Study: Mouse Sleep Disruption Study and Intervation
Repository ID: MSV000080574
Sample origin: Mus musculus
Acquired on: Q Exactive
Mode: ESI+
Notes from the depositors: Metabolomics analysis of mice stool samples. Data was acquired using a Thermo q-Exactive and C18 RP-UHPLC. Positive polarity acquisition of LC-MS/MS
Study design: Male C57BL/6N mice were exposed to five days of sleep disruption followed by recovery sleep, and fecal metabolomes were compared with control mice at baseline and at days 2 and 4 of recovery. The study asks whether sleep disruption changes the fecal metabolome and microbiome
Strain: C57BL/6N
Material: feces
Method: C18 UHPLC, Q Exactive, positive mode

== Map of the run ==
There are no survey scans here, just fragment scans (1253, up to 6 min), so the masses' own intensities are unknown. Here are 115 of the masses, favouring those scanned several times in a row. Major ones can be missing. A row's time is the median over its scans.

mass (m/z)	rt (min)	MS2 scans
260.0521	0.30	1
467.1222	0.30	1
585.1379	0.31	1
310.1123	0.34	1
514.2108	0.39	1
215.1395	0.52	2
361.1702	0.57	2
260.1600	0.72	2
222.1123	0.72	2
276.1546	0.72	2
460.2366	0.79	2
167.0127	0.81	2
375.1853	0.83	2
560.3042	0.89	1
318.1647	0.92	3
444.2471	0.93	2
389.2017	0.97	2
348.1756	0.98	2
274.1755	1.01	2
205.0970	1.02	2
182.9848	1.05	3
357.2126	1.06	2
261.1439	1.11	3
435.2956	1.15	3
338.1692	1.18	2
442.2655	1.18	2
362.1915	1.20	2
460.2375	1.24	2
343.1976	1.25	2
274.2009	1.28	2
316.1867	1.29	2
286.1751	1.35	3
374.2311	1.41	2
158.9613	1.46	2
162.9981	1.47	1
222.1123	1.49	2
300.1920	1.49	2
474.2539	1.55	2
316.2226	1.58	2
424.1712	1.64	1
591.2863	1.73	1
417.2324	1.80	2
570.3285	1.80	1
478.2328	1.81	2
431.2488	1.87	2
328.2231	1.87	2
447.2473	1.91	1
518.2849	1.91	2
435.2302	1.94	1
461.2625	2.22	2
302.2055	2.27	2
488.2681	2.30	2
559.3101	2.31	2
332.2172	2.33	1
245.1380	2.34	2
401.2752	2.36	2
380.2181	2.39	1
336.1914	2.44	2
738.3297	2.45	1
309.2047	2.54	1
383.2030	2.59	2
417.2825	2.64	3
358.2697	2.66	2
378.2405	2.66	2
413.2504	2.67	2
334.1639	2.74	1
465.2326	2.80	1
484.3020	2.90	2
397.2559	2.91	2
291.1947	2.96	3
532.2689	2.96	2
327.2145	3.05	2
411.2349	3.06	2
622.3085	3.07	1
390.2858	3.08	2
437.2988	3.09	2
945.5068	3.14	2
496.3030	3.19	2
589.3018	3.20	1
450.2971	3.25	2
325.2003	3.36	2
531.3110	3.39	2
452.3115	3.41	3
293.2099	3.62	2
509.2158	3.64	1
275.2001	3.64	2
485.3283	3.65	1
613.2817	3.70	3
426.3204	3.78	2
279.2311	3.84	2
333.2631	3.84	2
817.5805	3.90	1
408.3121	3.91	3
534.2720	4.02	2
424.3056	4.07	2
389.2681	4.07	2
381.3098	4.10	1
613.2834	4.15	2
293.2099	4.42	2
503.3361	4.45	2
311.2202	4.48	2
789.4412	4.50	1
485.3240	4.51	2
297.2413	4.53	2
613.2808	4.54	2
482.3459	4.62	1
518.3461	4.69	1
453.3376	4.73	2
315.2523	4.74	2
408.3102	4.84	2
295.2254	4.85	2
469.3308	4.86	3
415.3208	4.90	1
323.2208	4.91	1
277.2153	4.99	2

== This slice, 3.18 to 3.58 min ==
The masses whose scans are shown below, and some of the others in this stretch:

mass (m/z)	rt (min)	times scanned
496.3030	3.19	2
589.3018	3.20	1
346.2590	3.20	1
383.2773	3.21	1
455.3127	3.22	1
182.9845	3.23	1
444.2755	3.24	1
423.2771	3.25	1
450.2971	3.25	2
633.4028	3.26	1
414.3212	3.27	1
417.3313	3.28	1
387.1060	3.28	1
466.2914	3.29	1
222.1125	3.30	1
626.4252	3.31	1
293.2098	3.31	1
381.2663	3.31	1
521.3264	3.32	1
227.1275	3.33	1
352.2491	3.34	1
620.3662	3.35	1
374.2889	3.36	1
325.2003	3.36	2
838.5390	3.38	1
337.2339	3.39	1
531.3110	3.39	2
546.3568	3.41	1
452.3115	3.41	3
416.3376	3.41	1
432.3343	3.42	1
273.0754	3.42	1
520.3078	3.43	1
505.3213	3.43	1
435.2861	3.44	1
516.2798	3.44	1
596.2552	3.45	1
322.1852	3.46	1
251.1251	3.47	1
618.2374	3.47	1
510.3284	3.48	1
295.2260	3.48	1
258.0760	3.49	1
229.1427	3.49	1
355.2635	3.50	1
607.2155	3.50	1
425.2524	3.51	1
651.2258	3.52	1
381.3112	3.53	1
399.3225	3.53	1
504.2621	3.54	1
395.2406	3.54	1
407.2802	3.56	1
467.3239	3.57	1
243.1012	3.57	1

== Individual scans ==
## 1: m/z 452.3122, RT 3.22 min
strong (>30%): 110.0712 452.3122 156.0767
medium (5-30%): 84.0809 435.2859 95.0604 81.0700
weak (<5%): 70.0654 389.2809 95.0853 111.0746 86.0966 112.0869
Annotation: C24H42N3O5+; most likely C24H41N3O5 as [M+H]+. No structure assigned. A better scan would help confirm this. (p = 0.71).
Peak assignments:
70.0654 = C4H8N+
81.0700 = C6H9+
84.0809 = C5H10N+
86.0966 = C5H12N+
95.0604 = C5H7N2+
95.0853 = C7H11+
110.0712 = C5H8N3+
112.0869 = C5H10N3+
156.0767 = C6H10N3O2+
389.2809 = C23H37N2O3+ (loss of CH5NO2)
435.2859 = C24H39N2O5+ (loss of NH3)
452.3122 = C24H42N3O5+ (precursor)

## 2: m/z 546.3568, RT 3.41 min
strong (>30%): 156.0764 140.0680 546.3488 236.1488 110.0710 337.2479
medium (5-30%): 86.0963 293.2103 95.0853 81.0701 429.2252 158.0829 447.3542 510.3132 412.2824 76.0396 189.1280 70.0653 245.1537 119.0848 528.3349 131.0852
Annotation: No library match. No formula scored well. Low-mass fragments fit 156.0764 C6H10N3O2+, 131.0852 C10H11+, 119.0848 C9H11+, 95.0853 C7H11+, 86.0963 C5H12N+, 81.0701 C6H9+, 76.0396 C2H6NO2+, 70.0653 C4H8N+. Possible markers: 86.0963 (leucine or isoleucine immonium), 70.0653 (proline immonium).

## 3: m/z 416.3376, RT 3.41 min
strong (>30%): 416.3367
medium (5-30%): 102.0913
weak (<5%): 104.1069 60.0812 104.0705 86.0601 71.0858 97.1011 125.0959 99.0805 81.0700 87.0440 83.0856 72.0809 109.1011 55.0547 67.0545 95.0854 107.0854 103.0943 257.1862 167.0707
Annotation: Ion formula probably C23H46NO5+. (p = 0.85).
Peak assignments:
55.0547 = C4H7+
60.0812 = C3H10N+
67.0545 = C5H7+
71.0858 = C5H11+
72.0809 = C4H10N+
81.0700 = C6H9+
83.0856 = C6H11+
86.0601 = C4H8NO+
87.0440 = C4H7O2+
95.0854 = C7H11+
97.1011 = C7H13+
99.0805 = C6H11O+
102.0913 = C5H12NO+
104.0705 = C4H10NO2+
104.1069 = C5H14NO+
107.0854 = C8H11+
109.1011 = C8H13+
125.0959 = C8H13O+
167.0707 = C9H11O3+
416.3367 = C23H46NO5+ (precursor)

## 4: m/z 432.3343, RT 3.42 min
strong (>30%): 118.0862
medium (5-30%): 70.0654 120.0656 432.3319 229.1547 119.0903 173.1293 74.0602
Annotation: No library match. No formula scored well. Low-mass fragments fit 120.0656 C4H10NO3+, 118.0862 C5H12NO2+, 74.0602 C3H8NO+, 70.0654 C4H8N+. Possible markers: 70.0654 (proline immonium).

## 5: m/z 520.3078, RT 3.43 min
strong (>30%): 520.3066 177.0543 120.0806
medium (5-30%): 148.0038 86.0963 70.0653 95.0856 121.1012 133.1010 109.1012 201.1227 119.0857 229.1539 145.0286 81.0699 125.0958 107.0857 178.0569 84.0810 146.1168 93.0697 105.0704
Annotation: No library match. No formula scored well. Low-mass fragments fit 133.1010 C10H13+, 121.1012 C9H13+, 120.0806 C8H10N+, 119.0857 C9H11+, 109.1012 C8H13+, 107.0857 C8H11+, 105.0704 C8H9+, 95.0856 C7H11+, 93.0697 C7H9+, 86.0963 C5H12N+, 84.0810 C5H10N+, 81.0699 C6H9+, 70.0653 C4H8N+. Possible markers: 120.0806 (phenylalanine immonium), 86.0963 (leucine or isoleucine immonium), 84.0810 (lysine or pipecolate immonium).

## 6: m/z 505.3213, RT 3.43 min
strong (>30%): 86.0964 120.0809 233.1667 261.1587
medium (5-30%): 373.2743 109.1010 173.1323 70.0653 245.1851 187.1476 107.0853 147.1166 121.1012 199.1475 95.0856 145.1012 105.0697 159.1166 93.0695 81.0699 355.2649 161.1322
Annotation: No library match. No formula scored well. Low-mass fragments fit 173.1323 C13H17+, 161.1322 C12H17+, 159.1166 C12H15+, 147.1166 C11H15+, 145.1012 C11H13+, 121.1012 C9H13+, 120.0809 C8H10N+, 109.1010 C8H13+, 107.0853 C8H11+, 105.0697 C8H9+, 95.0856 C7H11+, 93.0695 C7H9+, 86.0964 C5H12N+, 81.0699 C6H9+, 70.0653 C4H8N+. Possible markers: 120.0809 (phenylalanine immonium), 86.0964 (leucine or isoleucine immonium), 70.0653 (proline immonium).

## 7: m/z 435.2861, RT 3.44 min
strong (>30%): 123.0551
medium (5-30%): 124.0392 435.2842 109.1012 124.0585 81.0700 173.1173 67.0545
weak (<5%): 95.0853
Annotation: Ion formula probably C24H39N2O5+. A better scan would help confirm this. (p = 0.68).
Peak assignments:
67.0545 = C5H7+
81.0700 = C6H9+
95.0853 = C7H11+
109.1012 = C8H13+
123.0551 = C6H7N2O+
124.0392 = C6H6NO2+
173.1173 = C9H17O3+
435.2842 = C24H39N2O5+ (precursor)

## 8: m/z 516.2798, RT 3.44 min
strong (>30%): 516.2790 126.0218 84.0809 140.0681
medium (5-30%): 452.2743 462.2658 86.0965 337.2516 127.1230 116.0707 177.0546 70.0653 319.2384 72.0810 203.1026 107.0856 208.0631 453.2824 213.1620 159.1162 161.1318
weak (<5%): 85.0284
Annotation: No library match. No formula scored well. Low-mass fragments fit 161.1318 C12H17+, 159.1162 C12H15+, 127.1230 C7H15N2+, 116.0707 C5H10NO2+, 107.0856 C8H11+, 86.0965 C5H12N+, 85.0284 C4H5O2+, 84.0809 C5H10N+, 72.0810 C4H10N+, 70.0653 C4H8N+. Possible markers: 86.0965 (leucine or isoleucine immonium), 84.0809 (lysine or pipecolate immonium).

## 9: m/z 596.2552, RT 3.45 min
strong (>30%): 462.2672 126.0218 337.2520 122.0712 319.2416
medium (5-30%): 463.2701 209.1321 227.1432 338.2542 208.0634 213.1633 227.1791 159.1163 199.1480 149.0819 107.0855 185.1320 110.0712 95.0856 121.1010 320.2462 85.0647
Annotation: Tentatively 3-Sulfocholyltaurine, CC(CCC(=O)NCCS(=O)(=O)O)C1CCC2C3C(O)CC4CC(OS(=O)(=O)O)CCC4(C)C3CC(O)C12C or a related isomer (C26H45NO10S2, [M+H]+). (p = 0.52).
Structure candidates for C26H45NO10S2 [M+H]+, most likely first:
3-Sulfocholyltaurine, CC(CCC(=O)NCCS(=O)(=O)O)C1CCC2C3C(O)CC4CC(OS(=O)(=O)O)CCC4(C)C3CC(O)C12C: 0.22
CC(CCC(=O)NCCS(=O)(=O)O)C1CCC2C3C(OS(=O)(=O)O)CC4CC(O)CCC4(C)C3CC(O)C12C: 0.08
CC(CCC(=O)NCCS(=O)(=O)O)C1CCC2C3C(OS(=O)(=O)O)C(O)C4CC(O)CCC4(C)C3CCC12C: 0.03
not listed: 0.67
Peak assignments:
85.0647 = C5H9O+
95.0856 = C7H11+
107.0855 = C8H11+
121.1010 = C9H13+
126.0218 = C2H8NO3S+
159.1163 = C12H15+
185.1320 = C14H17+
199.1480 = C15H19+
208.0634 = C7H14NO4S+
209.1321 = C16H17+
213.1633 = C16H21+
227.1432 = C16H19O+
227.1791 = C17H23+
319.2416 = C24H31+
337.2520 = C24H33O+
462.2672 = C22H40NO9+

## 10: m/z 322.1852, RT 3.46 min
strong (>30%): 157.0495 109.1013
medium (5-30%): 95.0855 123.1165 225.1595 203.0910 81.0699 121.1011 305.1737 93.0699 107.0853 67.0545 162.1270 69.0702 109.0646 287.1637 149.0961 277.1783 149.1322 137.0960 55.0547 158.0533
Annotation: Ion formula probably C14H28NO7+. (p = 0.55).
Peak assignments:
55.0547 = C4H7+
67.0545 = C5H7+
69.0702 = C5H9+
81.0699 = C6H9+
93.0699 = C7H9+
95.0855 = C7H11+
107.0853 = C8H11+
109.0646 = C7H9O+
109.1013 = C8H13+
121.1011 = C9H13+
123.1165 = C9H15+
137.0960 = C9H13O+
149.0961 = C10H13O+
149.1322 = C11H17+
157.0495 = C7H9O4+
162.1270 = C11H16N+
203.0910 = C9H15O5+

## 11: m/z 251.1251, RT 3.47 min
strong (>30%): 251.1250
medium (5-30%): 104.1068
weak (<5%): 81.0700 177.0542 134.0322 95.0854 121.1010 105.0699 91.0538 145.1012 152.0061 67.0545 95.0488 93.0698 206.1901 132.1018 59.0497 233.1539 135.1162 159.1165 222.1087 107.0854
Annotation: The ion is C12H20NaO4+. Another ion of the same compound would help confirm this.

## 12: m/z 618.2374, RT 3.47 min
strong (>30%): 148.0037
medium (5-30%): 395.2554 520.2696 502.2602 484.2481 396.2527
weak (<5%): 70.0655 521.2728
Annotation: Appears at about the same time as scan 9, and together they fit one molecule, C26H45NO10S2, as [M+H]+ there and [M+Na]+ here. Tentatively 3-Sulfocholyltaurine, CC(CCC(=O)NCCS(=O)(=O)O)C1CCC2C3C(O)CC4CC(OS(=O)(=O)O)CCC4(C)C3CC(O)C12C or a related isomer (C26H45NO10S2, [M+Na]+). (p = 0.52). Class: Steroids and steroid derivatives.
Structure candidates for C26H45NO10S2 [M+Na]+, most likely first:
3-Sulfocholyltaurine, CC(CCC(=O)NCCS(=O)(=O)O)C1CCC2C3C(O)CC4CC(OS(=O)(=O)O)CCC4(C)C3CC(O)C12C: 0.10
CC(CCC(=O)NCCS(=O)(=O)O)C1CCC2C3C(OS(=O)(=O)O)CC4CC(O)CCC4(C)C3CC(O)C12C: 0.09
CC(CCC(=O)NCCS(=O)(=O)O)C1CCC2C3C(OS(=O)(=O)O)C(O)C4CC(O)CCC4(C)C3CCC12C: 0.07
not listed: 0.74
Peak assignments:
70.0655 = C4H8N+
520.2696 = C26H43NNaO6S+ (loss of H2O4S)

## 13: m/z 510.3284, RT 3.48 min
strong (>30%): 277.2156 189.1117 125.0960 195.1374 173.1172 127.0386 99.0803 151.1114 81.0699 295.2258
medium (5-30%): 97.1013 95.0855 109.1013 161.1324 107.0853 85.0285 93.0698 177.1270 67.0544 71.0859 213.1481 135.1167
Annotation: C24H48NO10+; most likely C24H44O10 as [M+NH4]+. No structure assigned. (p = 0.89).
Peak assignments:
67.0544 = C5H7+
71.0859 = C5H11+
81.0699 = C6H9+
85.0285 = C4H5O2+
93.0698 = C7H9+
95.0855 = C7H11+
97.1013 = C7H13+
99.0803 = C6H11O+
107.0853 = C8H11+
109.1013 = C8H13+
125.0960 = C8H13O+
127.0386 = C6H7O3+
135.1167 = C10H15+
151.1114 = C10H15O+
161.1324 = C12H17+
173.1172 = C9H17O3+
177.1270 = C12H17O+
189.1117 = C9H17O4+
195.1374 = C12H19O2+
213.1481 = C12H21O3+
277.2156 = C18H29O2+

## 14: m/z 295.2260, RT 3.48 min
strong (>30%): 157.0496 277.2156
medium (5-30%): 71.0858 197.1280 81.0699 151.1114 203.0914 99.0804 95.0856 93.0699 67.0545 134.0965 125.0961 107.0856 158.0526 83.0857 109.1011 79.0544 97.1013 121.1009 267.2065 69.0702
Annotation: Ion formula probably C18H31O3+. (p = 0.80).
Peak assignments:
67.0545 = C5H7+
69.0702 = C5H9+
71.0858 = C5H11+
79.0544 = C6H7+
81.0699 = C6H9+
83.0857 = C6H11+
93.0699 = C7H9+
95.0856 = C7H11+
97.1013 = C7H13+
99.0804 = C6H11O+
107.0856 = C8H11+
109.1011 = C8H13+
121.1009 = C9H13+
125.0961 = C8H13O+
151.1114 = C10H15O+
277.2156 = C18H29O2+ (loss of H2O)

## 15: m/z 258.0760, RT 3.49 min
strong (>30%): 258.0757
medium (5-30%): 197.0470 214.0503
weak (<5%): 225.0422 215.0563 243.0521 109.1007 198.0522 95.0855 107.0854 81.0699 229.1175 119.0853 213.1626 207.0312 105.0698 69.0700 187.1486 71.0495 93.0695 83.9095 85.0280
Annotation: C14H12NO4+; most likely C14H11NO4 as [M+H]+. No structure assigned. (p = 0.93).
Structure candidates for C14H11NO4 [M+H]+, most likely first:
COc1ccc2c(c1OC)C(=O)c1c[nH]cc1C2=O (in silico): 0.14
COc1ccc2c(c1OC)C(=CC#N)C=C(O)C2=O: 0.12
not listed: 0.74
Peak assignments:
71.0495 = C4H7O+
85.0280 = C4H5O2+
105.0698 = C8H9+
197.0470 = C12H7NO2+•
214.0503 = C12H8NO3+ (loss of C2H4O)
225.0422 = C13H7NO3+•
243.0521 = C13H9NO4+•
258.0757 = C14H12NO4+ (precursor)

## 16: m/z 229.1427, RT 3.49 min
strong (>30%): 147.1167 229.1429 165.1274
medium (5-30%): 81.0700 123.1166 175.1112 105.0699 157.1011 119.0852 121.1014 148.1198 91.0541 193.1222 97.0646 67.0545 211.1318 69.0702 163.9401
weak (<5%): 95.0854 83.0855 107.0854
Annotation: [M+H]+ of C12H20O4. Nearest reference: FA 12:2;O2; the fit is partial. Only the carbons, unsaturation and extra oxygens of the chain are known.
Peak assignments:
67.0545 = C5H7+
69.0702 = C5H9+
81.0700 = C6H9+
83.0855 = C6H11+
91.0541 = C7H7+
95.0854 = C7H11+
97.0646 = C6H9O+
105.0699 = C8H9+
107.0854 = C8H11+
119.0852 = C9H11+
121.1014 = C9H13+
123.1166 = C9H15+
147.1167 = C11H15+
157.1011 = C12H13+
165.1274 = C11H17O+ (loss of CH2O2 + H2O)
175.1112 = C12H15O+ (loss of 3 H2O)
193.1222 = C12H17O2+ (loss of 2 H2O)
229.1429 = C12H21O4+ (precursor)

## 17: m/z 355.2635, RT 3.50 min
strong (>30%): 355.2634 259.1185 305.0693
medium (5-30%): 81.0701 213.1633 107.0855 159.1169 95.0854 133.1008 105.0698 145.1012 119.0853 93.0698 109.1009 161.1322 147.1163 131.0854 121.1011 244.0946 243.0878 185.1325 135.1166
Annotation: Ion formula probably C24H35O2+. (p = 0.76).
Peak assignments:
81.0701 = C6H9+
93.0698 = C7H9+
95.0854 = C7H11+
105.0698 = C8H9+
107.0855 = C8H11+
109.1009 = C8H13+
119.0853 = C9H11+
121.1011 = C9H13+
131.0854 = C10H11+
133.1008 = C10H13+
135.1166 = C10H15+
145.1012 = C11H13+
147.1163 = C11H15+
159.1169 = C12H15+
161.1322 = C12H17+
185.1325 = C14H17+
213.1633 = C16H21+
355.2634 = C24H35O2+ (precursor)

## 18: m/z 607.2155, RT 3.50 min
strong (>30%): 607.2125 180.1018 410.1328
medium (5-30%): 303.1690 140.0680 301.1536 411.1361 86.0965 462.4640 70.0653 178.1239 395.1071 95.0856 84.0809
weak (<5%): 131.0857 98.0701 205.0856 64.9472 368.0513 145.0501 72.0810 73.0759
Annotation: Ion formula probably C31H36NaO11+. A better scan would help confirm this.

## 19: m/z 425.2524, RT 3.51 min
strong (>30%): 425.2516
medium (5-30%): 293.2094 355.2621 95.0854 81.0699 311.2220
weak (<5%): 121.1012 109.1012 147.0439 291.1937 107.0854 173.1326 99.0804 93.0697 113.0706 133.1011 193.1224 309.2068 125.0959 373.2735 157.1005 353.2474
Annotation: Ion formula probably C23H37O7+. (p = 0.69).
Peak assignments:
81.0699 = C6H9+
93.0697 = C7H9+
95.0854 = C7H11+
99.0804 = C6H11O+
107.0854 = C8H11+
109.1012 = C8H13+
121.1012 = C9H13+
125.0959 = C8H13O+
133.1011 = C10H13+
147.0439 = C9H7O2+
157.1005 = C12H13+
173.1326 = C13H17+
193.1224 = C12H17O2+
291.1937 = C18H27O3+
293.2094 = C18H29O3+
309.2068 = C18H29O4+
311.2220 = C18H31O4+
425.2516 = C23H37O7+ (precursor)

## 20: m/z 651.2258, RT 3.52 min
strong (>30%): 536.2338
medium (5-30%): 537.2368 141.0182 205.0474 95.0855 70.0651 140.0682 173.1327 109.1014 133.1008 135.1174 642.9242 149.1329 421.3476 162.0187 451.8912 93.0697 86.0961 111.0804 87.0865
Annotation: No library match. No formula scored well. Low-mass fragments fit 173.1327 C13H17+, 149.1329 C11H17+, 135.1174 C10H15+, 133.1008 C10H13+, 109.1014 C8H13+, 95.0855 C7H11+, 93.0697 C7H9+, 86.0961 C5H12N+, 70.0651 C4H8N+.

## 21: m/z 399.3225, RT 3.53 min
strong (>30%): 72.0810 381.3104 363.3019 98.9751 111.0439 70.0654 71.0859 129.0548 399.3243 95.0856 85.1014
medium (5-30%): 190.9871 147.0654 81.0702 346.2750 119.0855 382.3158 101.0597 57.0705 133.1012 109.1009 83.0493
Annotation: C22H43N2O4+; most likely C22H42N2O4 as [M+H]+. No structure assigned. (p = 0.87).
Peak assignments:
57.0705 = C4H9+
70.0654 = C4H8N+
71.0859 = C5H11+
72.0810 = C4H10N+
81.0702 = C6H9+
83.0493 = C5H7O+
85.1014 = C6H13+
95.0856 = C7H11+
101.0597 = C5H9O2+
109.1009 = C8H13+
111.0439 = C6H7O2+
119.0855 = C9H11+
129.0548 = C6H9O3+
133.1012 = C10H13+
147.0654 = C6H11O4+
346.2750 = C22H36NO2+ (loss of 2 H2O + NH3)
363.3019 = C22H39N2O2+ (loss of 2 H2O)
381.3104 = C22H41N2O3+ (loss of H2O)
399.3243 = C22H43N2O4+ (precursor)

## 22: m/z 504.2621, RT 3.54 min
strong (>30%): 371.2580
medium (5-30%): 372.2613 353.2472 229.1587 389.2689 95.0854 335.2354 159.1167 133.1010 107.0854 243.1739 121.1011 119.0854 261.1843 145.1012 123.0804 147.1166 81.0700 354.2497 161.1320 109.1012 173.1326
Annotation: The ion is C24H42NO8S+.

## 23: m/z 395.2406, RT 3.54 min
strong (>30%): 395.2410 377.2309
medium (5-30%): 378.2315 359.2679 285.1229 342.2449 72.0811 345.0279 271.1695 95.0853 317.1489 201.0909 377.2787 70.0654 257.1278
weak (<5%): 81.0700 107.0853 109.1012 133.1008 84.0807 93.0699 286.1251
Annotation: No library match. No formula scored well. Mass differences fit H2O to 377.2309. Low-mass fragments fit 133.1008 C10H13+, 109.1012 C8H13+, 107.0853 C8H11+, 95.0853 C7H11+, 93.0699 C7H9+, 84.0807 C5H10N+, 81.0700 C6H9+, 72.0811 C4H10N+, 70.0654 C4H8N+.

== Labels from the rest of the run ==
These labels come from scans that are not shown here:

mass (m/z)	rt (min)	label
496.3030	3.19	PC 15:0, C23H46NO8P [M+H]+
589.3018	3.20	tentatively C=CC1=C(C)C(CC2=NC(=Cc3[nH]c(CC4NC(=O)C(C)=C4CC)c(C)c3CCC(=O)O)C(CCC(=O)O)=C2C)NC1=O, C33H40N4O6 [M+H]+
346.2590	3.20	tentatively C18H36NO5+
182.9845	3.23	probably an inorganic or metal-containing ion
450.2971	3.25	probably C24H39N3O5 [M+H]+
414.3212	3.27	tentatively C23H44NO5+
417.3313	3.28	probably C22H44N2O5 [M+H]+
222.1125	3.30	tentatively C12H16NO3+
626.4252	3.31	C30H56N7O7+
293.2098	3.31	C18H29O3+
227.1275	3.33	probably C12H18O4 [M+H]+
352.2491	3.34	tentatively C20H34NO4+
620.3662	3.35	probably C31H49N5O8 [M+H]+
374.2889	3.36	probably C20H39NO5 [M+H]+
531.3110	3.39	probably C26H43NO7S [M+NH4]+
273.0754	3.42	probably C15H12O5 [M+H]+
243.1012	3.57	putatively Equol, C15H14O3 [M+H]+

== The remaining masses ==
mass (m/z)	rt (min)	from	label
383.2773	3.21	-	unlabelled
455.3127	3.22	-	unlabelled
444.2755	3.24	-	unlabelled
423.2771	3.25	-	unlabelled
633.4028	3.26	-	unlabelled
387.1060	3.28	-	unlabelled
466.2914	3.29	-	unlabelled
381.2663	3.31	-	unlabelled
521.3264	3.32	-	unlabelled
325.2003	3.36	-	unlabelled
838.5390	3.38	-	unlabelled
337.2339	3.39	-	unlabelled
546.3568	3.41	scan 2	unlabelled
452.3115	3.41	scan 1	probably C24H41N3O5 [M+H]+
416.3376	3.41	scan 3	tentatively C23H46NO5+
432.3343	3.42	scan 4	unlabelled
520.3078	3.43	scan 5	unlabelled
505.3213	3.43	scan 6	unlabelled
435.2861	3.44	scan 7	tentatively C24H39N2O5+
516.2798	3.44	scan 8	unlabelled
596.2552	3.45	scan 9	tentatively 3-Sulfocholyltaurine or an isomer, C26H45NO10S2 [M+H]+
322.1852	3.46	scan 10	tentatively C14H28NO7+
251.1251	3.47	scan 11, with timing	probably [M+Na]+ of the molecule that gives 229.1427 (tentatively FA 12:2;O2 or an isomer)
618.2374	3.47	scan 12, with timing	probably [M+Na]+ of the molecule that gives 596.2552 (tentatively 3-Sulfocholyltaurine or an isomer)
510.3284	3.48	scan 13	probably C24H44O10 [M+NH4]+
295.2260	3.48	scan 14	tentatively C18H31O3+
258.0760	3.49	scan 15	probably C14H11NO4 [M+H]+
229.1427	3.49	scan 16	tentatively FA 12:2;O2 or an isomer, C12H20O4 [M+H]+
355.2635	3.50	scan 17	tentatively C24H35O2+
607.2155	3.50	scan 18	tentatively C31H36NaO11+
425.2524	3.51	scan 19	tentatively C23H37O7+
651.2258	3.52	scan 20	unlabelled
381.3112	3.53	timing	probably [M+H-H2O]+ of the molecule that gives 399.3225 (C22H42N2O4)
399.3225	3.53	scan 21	probably C22H42N2O4 [M+H]+
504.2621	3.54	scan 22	probably C24H42NO8S+
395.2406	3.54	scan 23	unlabelled
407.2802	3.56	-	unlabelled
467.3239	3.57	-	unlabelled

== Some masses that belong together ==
- At 3.45 min, 2 masses probably come from one molecule, tentatively 3-Sulfocholyltaurine or an isomer (C26H45NO10S2): 596.2552 [M+H]+ and 618.2374 [M+Na]+.
- At 3.49 min, 2 masses probably come from one molecule, tentatively FA 12:2;O2 or an isomer (C12H20O4): 229.1427 [M+H]+ and 251.1251 [M+Na]+.
- At 3.53 min, 2 masses probably come from one molecule, C22H42N2O4: 399.3225 [M+H]+ and 381.3112 [M+H-H2O]+.